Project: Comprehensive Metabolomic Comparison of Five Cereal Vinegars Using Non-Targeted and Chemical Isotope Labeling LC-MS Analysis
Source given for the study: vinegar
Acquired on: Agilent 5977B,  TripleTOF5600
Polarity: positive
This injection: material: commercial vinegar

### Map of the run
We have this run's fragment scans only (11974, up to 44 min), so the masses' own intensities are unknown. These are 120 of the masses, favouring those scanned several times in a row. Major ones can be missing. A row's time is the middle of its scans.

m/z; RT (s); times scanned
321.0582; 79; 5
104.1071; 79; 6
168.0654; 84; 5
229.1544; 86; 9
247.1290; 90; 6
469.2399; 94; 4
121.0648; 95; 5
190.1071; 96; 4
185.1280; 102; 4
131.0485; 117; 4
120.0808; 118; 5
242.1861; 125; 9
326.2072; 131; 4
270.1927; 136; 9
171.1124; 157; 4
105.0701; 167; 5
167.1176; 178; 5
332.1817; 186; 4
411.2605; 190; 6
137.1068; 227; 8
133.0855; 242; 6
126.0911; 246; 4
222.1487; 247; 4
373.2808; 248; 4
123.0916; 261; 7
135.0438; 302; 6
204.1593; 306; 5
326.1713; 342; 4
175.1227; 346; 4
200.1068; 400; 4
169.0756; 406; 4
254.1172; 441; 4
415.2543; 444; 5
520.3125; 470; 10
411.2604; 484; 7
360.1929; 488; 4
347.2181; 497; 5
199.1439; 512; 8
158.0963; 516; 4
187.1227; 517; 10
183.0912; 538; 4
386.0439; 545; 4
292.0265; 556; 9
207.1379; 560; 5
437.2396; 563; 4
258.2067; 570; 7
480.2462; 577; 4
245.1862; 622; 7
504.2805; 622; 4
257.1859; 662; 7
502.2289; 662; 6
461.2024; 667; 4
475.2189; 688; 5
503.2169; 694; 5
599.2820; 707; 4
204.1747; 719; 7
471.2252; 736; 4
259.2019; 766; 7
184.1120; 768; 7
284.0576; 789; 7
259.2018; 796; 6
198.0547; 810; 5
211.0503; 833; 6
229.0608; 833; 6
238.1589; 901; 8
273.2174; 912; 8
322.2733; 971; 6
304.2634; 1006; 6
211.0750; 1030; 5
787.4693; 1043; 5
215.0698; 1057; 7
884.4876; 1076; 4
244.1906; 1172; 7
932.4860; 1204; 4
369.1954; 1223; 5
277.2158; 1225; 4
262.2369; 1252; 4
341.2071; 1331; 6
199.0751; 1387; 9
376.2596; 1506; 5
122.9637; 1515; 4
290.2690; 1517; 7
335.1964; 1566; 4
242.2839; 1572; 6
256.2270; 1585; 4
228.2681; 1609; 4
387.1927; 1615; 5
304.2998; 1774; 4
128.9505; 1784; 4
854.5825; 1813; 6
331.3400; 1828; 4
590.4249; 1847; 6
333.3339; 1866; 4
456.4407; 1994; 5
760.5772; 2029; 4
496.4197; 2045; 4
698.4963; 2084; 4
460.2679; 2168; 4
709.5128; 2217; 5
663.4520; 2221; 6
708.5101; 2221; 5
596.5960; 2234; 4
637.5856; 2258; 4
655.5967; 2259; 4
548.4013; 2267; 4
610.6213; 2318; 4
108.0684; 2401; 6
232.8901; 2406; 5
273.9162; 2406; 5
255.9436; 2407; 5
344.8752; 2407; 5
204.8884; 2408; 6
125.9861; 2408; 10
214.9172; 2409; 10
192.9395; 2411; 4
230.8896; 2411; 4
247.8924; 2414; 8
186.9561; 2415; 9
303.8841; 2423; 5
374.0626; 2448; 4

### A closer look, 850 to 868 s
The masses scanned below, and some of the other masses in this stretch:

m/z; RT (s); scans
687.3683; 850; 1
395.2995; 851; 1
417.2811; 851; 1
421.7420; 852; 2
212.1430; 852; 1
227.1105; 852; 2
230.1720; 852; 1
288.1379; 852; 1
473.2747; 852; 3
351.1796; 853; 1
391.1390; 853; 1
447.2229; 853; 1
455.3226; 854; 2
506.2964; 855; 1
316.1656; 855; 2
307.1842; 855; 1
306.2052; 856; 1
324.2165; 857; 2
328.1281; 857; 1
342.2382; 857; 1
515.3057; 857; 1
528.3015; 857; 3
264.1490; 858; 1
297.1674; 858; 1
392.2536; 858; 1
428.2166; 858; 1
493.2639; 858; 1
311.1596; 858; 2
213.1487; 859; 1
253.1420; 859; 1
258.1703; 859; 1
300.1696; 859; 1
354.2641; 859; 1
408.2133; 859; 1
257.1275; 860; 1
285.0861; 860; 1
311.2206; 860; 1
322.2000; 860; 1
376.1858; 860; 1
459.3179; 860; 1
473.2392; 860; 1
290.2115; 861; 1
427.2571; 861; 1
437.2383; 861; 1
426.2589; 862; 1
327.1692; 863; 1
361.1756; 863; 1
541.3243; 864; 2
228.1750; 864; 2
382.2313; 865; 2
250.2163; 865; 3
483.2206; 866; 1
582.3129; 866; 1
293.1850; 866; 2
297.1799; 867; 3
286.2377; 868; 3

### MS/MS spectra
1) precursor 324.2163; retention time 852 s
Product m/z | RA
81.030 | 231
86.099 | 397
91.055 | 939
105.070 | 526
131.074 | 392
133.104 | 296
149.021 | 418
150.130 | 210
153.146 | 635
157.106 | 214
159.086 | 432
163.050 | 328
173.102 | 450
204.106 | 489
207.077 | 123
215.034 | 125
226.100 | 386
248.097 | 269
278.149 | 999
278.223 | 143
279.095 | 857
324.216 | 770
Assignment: Ion formula C18H30NO4+; adduct and structure open. A better scan would help confirm this.

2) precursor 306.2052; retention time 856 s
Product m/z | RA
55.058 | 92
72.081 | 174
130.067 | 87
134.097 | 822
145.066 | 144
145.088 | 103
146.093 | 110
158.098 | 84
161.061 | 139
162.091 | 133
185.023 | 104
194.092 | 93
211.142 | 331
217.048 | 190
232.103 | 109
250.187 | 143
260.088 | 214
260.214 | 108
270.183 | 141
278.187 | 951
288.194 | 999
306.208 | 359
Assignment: C18H28NO3+; most likely C18H27NO3 as [M+H]+. No structure assigned.
Peak assignments: 306.208 = precursor; 278.187 = C17H26O3+•; 162.091 = C10H12NO+ loss of C8H16O2; 161.061 = C10H9O2+ loss of C8H19NO; 158.098 = C11H12N+ loss of C7H16O3; 145.088 = C10H11N+•; 145.066 = C10H9O+ loss of C8H19NO2; 134.097 = C9H12N+ loss of C9H16O3; 72.081 = C4H10N+

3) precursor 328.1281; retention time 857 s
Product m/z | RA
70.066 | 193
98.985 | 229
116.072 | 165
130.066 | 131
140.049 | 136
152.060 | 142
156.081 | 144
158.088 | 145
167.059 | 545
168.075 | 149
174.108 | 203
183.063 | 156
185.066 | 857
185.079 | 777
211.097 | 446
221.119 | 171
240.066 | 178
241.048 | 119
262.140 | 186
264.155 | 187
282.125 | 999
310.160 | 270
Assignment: Precursor loses CH2O2 to 282.125. By mass alone: 156.081 C11H10N+, 130.066 C9H8N+. No confident formula. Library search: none.

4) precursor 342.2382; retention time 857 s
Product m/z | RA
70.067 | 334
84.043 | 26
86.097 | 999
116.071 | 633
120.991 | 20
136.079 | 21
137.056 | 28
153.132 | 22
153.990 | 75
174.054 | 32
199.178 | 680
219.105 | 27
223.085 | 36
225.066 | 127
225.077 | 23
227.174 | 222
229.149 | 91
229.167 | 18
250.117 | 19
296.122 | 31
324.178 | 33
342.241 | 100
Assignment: By mass alone: 116.071 C5H10NO2+, 86.097 C5H12N+. Possible markers: 86.097 (leucine or isoleucine immonium). No confident formula. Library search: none.

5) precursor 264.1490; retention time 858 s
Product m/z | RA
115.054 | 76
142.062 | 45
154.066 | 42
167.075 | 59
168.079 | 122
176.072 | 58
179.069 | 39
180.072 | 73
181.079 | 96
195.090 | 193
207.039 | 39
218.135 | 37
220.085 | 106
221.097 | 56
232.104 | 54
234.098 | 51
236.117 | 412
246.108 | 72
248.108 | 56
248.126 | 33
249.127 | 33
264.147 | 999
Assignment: Precursor loses C2H4 to 236.117. By mass alone: 115.054 C9H7+. No confident formula. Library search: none.

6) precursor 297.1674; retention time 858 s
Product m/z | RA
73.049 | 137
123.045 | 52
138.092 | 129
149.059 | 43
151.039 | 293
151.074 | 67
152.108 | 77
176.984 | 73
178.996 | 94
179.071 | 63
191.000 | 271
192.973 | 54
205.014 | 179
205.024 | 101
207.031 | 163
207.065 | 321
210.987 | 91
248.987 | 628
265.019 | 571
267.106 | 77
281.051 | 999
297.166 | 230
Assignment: Reads as siloxane background ion.

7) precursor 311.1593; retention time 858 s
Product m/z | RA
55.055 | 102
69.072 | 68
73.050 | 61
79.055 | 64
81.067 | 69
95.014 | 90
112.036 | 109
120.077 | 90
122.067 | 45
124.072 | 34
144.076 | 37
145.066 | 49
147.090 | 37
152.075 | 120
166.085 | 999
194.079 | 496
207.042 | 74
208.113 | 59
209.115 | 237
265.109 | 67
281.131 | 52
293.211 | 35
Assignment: Tentative composition C18H24NaO3+. Another ion of the same compound would help confirm this. Much of the strong signal is not assigned to this ion.

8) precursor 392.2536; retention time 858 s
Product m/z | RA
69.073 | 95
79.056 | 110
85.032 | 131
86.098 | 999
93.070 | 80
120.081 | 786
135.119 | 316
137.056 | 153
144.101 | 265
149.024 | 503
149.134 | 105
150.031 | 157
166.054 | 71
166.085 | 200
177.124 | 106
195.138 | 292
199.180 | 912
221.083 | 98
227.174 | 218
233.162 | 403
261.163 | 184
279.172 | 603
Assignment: By mass alone: 149.134 C11H17+, 120.081 C8H10N+, 93.070 C7H9+, 86.098 C5H12N+. Possible markers: 120.081 (phenylalanine immonium). Ranked ion formulas (unconfirmed): C21H34N3O4+ 0.38. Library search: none.

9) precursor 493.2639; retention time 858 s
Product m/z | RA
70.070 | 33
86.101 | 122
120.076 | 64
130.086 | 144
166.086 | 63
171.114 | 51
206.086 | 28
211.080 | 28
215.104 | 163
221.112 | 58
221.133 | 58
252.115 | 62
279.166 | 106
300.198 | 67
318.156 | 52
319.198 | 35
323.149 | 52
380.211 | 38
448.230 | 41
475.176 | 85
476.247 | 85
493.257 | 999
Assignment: No confident formula. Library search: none.

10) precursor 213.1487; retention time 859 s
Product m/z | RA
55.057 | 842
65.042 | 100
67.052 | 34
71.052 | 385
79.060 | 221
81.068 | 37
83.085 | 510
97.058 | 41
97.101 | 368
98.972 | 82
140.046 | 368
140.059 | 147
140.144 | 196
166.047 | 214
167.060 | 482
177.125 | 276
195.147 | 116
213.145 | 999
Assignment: By mass alone: 140.144 C9H18N+, 97.101 C7H13+, 83.085 C6H11+. No confident formula. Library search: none.

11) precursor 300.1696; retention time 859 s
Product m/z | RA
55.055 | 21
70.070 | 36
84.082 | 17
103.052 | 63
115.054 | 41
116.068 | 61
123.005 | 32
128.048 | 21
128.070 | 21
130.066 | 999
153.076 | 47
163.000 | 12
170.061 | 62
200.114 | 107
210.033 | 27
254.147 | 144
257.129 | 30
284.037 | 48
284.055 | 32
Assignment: C17H22N3O2+; most likely C17H21N3O2 as [M+H]+. No structure assigned.
Peak assignments: 170.061 = C11H8NO+ loss of C6H14N2O; 130.066 = C9H8N+ loss of C8H14N2O2; 115.054 = C9H7+ loss of C8H15N3O2

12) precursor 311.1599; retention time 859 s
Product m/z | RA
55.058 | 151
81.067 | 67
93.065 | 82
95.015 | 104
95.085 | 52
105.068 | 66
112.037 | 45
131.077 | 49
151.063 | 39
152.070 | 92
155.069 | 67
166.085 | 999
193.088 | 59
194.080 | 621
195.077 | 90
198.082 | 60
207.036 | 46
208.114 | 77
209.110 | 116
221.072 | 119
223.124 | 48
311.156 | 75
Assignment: Tentative composition C18H24NaO3+. Another ion of the same compound would help confirm this. Much of the strong signal is not assigned to this ion.

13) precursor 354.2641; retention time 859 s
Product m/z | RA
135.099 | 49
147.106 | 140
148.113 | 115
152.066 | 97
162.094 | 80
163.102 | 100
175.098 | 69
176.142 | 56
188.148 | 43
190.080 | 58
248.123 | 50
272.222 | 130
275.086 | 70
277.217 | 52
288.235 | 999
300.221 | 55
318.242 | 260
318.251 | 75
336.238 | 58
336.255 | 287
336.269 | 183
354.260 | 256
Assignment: C20H36NO4+; most likely C20H35NO4 as [M+H]+. No structure assigned.

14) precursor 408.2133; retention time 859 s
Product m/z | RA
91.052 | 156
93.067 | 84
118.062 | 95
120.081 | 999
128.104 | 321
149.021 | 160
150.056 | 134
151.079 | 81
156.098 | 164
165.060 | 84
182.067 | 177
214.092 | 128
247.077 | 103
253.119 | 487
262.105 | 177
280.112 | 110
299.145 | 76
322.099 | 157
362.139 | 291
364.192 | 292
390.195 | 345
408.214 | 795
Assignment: Tentative composition C20H30N3O6+.
Possible structures for C20H29N3O6 [M+H]+ (probability): CCC(C)C(NC(C)=O)C(=O)NC(Cc1ccccc1)C(=O)NC(CO)C(=O)O (in silico): 0.05; Phe-Leu-Glu, CC(C)CC(NC(=O)C(N)Cc1ccccc1)C(=O)NC(CCC(=O)O)C(=O)O: 0.05; none of these: 0.90
Peak assignments: 408.214 = precursor; 262.105 = C9H16N3O6+ loss of C11H14; 253.119 = C12H17N2O4+ loss of C8H13NO2; 247.077 = C17H11O2+; 182.067 = C5H12NO6+; 150.056 = C8H8NO2+; 120.081 = C8H10N+; 118.062 = C3H8N3O2+; 93.067 = C2H9N2O2+

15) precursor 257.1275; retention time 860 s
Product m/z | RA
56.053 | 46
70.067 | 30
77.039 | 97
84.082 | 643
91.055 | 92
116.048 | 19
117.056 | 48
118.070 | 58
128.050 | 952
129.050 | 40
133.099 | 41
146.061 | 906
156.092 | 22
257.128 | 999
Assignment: Ion formula C15H17N2O2+; adduct and structure open.
Peak assignments: 257.128 = precursor; 146.061 = C9H8NO+ loss of C6H9NO; 128.050 = C9H6N+ loss of C6H11NO2; 91.055 = C7H7+ loss of C8H10N2O2; 84.082 = C5H10N+ loss of C10H7NO2; 77.039 = C6H5+ loss of C9H12N2O2

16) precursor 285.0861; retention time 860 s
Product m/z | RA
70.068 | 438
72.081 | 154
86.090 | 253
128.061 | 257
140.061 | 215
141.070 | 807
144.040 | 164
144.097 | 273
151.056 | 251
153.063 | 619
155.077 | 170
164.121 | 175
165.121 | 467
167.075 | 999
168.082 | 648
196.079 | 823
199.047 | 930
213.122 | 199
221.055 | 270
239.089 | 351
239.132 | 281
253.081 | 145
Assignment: Tentative composition C15H13N2O4+. Much of the strong signal is not assigned to this ion.

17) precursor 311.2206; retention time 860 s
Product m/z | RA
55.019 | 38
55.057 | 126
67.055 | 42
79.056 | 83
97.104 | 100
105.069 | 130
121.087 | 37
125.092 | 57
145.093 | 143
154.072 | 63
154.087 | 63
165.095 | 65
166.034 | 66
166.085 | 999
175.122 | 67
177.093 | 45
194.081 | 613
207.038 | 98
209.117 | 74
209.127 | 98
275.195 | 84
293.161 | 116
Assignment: Tentative composition C18H31O4+. This spectrum alone may not be enough to confirm it. Much of the strong signal is not assigned to this ion.

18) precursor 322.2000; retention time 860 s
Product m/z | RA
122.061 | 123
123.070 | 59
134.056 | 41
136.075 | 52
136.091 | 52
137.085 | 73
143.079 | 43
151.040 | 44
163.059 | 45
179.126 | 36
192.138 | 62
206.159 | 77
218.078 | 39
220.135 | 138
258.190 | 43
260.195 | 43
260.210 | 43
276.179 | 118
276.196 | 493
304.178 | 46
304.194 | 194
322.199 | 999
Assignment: C18H28NO4+; most likely C18H27NO4 as [M+H]+. No structure assigned.
Peak assignments: 322.199 = precursor; 276.196 = C17H26NO2+ loss of CH2O2; 220.135 = C13H18NO2+ loss of C5H10O2; 192.138 = C12H18NO+ loss of C6H10O3; 151.040 = C8H7O3+ loss of C10H21NO; 136.075 = C8H10NO+ loss of C10H18O3; 122.061 = C7H8NO+

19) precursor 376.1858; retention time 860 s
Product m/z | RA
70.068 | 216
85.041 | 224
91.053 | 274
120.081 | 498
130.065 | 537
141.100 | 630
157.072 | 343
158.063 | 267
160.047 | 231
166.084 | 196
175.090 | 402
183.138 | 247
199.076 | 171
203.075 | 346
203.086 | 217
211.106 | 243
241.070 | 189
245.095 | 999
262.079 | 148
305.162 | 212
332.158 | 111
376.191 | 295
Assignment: By mass alone: 130.065 C9H8N+, 120.081 C8H10N+. Possible markers: 130.065 (indole methylene), 120.081 (phenylalanine immonium). No confident formula. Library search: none.

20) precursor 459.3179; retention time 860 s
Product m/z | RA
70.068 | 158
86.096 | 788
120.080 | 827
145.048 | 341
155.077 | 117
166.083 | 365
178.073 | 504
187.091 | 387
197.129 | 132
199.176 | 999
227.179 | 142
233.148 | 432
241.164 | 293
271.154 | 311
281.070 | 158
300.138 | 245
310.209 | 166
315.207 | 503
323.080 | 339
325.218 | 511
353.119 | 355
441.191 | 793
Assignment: Tentative composition C22H43N4O6+. This spectrum alone may not be enough to confirm it.

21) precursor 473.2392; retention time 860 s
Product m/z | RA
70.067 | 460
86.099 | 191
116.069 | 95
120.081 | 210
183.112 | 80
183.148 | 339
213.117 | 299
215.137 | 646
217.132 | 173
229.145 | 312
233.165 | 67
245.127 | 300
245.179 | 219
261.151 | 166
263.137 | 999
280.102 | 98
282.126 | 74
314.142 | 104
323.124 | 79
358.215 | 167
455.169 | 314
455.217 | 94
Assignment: Tentative composition C24H33N4O6+.
Peak assignments: 323.124 = C15H19N2O6+ loss of C9H14N2; 314.142 = C21H18N2O+•; 261.151 = C16H21O3+; 245.179 = C16H23NO+•; 233.165 = C14H21N2O+; 120.081 = C8H10N+

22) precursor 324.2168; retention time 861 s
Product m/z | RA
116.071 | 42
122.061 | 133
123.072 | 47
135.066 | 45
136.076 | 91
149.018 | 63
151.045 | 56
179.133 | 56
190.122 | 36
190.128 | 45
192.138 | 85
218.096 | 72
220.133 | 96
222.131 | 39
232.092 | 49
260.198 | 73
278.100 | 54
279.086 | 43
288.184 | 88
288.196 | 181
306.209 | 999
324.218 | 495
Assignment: C18H30NO4+; most likely C18H29NO4 as [M+H]+. No structure assigned.
Peak assignments: 324.218 = precursor; 306.209 = C18H28NO3+ loss of H2O; 288.196 = C18H26NO2+ loss of 2 H2O; 220.133 = C13H18NO2+ loss of C5H12O2; 192.138 = C12H18NO+ loss of C6H12O3; 136.076 = C8H10NO+ loss of C10H20O3; 135.066 = C5H11O4+ loss of C13H19N; 116.071 = C5H10NO2+

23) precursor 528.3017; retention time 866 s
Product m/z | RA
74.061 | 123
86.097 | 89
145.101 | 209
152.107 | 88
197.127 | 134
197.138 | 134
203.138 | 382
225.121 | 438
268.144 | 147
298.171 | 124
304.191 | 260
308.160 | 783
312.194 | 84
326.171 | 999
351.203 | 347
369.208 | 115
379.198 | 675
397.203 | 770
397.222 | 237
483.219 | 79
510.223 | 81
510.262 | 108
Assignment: By mass alone: 145.101 C11H13+, 86.097 C5H12N+, 74.061 C3H8NO+. No confident formula. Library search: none.

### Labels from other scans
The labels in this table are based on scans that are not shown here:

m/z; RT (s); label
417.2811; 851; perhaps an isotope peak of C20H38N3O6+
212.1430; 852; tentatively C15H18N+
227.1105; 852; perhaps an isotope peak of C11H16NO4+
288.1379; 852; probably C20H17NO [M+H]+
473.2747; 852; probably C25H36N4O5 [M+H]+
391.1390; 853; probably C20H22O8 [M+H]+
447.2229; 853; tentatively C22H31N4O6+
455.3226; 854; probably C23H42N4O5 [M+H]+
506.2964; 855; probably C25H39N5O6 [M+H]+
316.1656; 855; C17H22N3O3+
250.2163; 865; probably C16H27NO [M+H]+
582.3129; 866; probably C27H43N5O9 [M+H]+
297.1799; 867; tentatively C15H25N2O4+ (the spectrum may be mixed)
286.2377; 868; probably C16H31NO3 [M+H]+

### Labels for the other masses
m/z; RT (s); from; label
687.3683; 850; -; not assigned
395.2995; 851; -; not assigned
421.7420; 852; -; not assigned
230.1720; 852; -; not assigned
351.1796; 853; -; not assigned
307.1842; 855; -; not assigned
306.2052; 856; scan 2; probably C18H27NO3 [M+H]+
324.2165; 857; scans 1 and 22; probably C18H29NO4 [M+H]+
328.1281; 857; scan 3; not assigned
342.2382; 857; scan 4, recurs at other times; not assigned (perhaps background, or a peak's tail)
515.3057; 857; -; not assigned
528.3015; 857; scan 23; not assigned
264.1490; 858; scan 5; not assigned
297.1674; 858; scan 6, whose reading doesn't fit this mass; not assigned
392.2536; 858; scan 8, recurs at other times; not assigned (perhaps background, or a peak's tail)
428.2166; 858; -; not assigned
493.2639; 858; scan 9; not assigned
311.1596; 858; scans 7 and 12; tentatively C18H24NaO3+ (the spectrum may be mixed)
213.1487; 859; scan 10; not assigned
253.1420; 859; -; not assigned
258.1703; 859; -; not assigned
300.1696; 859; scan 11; probably C17H21N3O2 [M+H]+
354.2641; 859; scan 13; probably C20H35NO4 [M+H]+
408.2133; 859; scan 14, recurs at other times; tentatively C20H30N3O6+ (perhaps background, or a peak's tail)
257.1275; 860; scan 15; C15H17N2O2+
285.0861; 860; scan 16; tentatively C15H13N2O4+ (the spectrum may be mixed)
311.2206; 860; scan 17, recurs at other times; tentatively C18H31O4+ (the spectrum may be mixed) (perhaps background, or a peak's tail)
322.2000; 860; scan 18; probably C18H27NO4 [M+H]+
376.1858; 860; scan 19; not assigned
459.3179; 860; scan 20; tentatively C22H43N4O6+
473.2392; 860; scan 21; tentatively C24H33N4O6+
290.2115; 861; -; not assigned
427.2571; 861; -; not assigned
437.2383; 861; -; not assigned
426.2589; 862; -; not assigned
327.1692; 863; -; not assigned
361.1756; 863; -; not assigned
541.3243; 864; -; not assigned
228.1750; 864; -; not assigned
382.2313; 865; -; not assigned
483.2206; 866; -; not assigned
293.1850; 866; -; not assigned